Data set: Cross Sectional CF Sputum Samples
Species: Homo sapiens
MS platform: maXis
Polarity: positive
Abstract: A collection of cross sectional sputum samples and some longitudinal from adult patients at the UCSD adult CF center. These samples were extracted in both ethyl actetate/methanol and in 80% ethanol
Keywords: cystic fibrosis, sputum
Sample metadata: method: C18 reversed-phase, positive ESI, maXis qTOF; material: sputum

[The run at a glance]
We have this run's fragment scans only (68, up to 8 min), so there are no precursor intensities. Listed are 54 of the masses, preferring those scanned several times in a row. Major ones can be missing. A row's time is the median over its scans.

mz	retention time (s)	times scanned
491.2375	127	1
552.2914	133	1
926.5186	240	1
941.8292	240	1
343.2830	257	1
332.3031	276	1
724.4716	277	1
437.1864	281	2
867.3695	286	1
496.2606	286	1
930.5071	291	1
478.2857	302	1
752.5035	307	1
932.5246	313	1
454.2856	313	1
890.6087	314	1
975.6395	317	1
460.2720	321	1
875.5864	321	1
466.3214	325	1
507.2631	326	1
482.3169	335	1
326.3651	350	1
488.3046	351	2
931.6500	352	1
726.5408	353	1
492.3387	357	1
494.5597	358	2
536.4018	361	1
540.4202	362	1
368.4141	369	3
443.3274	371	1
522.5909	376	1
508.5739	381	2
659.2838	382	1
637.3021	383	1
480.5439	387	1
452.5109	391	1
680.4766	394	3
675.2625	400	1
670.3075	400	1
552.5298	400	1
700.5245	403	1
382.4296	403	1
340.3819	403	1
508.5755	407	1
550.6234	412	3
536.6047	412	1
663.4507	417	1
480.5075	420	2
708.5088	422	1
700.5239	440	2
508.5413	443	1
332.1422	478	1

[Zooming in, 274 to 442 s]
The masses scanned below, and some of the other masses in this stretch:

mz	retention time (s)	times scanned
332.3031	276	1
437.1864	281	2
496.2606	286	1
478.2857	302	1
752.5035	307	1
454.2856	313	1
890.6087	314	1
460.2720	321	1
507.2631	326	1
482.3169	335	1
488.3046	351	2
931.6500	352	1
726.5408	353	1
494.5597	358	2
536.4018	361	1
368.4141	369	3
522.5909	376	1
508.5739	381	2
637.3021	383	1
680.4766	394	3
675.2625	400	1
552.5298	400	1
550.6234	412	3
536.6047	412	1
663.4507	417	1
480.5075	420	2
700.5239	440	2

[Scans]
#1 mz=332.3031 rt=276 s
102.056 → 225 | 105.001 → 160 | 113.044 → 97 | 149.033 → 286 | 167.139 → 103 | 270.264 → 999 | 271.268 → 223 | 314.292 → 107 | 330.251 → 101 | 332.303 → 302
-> Mass differences fit H2O to 314.292. Low-mass fragments fit 102.056 C4H8NO2+.

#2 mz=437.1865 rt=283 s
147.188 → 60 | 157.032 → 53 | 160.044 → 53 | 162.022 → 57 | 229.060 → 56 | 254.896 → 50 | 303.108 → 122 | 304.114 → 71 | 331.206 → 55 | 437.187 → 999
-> Unassigned.

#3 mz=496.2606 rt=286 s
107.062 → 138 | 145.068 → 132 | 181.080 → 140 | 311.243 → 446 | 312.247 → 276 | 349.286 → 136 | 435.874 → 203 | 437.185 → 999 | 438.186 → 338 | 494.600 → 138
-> Mass differences fit C3H9N to 437.185.

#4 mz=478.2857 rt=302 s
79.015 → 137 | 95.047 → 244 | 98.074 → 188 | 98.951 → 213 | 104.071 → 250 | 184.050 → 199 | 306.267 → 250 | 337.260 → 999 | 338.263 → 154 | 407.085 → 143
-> Low-mass fragments fit 104.071 C4H10NO2+.

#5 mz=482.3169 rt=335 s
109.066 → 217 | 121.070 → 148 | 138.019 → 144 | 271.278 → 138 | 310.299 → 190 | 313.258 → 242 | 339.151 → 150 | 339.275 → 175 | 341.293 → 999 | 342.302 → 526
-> Unassigned.

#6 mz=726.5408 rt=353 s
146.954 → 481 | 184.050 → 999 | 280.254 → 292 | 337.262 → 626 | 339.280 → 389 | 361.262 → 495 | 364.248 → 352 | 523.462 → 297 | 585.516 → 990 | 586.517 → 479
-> Formula candidates: C39H78NNaO7P+ 0.40. Mass differences fit C8H13NO5 to 523.462.

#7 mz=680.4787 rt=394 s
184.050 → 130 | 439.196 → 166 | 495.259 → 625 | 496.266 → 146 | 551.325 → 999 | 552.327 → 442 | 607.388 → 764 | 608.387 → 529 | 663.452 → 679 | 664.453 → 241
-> Tentative composition C42H67NO4P+.
Fragment ions:
  663.452 C42H64O4P+
  608.387 C37H55NO4P+
  607.388 C38H56O4P+
  551.325 C34H48O4P+

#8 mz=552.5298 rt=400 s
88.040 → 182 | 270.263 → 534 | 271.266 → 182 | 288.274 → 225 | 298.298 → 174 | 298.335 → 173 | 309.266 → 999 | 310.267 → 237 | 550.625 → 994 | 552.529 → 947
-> Low-mass fragments fit 88.040 C3H6NO2+.

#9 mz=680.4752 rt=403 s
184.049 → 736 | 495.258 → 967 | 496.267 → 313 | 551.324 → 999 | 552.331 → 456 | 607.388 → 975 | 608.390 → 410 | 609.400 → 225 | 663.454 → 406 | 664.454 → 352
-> Tentative composition C42H67NO4P+. This scan alone may not settle the call.

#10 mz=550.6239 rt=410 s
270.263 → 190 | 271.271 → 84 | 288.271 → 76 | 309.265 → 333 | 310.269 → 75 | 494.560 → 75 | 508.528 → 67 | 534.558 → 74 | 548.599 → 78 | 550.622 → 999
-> Mass differences fit C4H8 to 494.560.

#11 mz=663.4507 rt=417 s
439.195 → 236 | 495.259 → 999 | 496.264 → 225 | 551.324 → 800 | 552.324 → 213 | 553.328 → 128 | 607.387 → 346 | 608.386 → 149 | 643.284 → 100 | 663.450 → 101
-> The ion is C42H64O4P+. This scan alone may not settle the call. Some main peaks are unassigned, so the spectrum may be mixed.

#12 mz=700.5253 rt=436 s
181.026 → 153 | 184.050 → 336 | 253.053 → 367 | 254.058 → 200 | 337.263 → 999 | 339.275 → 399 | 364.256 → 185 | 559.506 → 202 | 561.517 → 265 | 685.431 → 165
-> A weak lead: PE 34:1, C39H76NO8P, [M+H-H2O]+.
Fragment ions:
  559.506 C37H67O3+
  337.263 C20H35NO3+•
  181.026 C5H10O5P+

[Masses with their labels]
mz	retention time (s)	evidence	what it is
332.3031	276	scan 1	unknown
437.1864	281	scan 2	unknown
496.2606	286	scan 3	unknown
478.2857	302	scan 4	unknown
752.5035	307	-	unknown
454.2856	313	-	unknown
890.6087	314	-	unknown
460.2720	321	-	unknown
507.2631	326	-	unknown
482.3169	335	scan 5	unknown
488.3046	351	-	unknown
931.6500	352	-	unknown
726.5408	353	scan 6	unknown
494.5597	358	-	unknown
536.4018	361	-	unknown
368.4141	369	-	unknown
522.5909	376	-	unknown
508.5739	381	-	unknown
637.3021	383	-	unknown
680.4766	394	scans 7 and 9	tentatively C42H67NO4P+
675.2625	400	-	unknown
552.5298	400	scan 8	unknown
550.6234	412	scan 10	unknown
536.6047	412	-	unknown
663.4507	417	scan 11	probably C42H64O4P+ (the spectrum may be mixed)
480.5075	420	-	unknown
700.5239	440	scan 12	tentatively PE 34:1, C39H76NO8P [M+H-H2O]+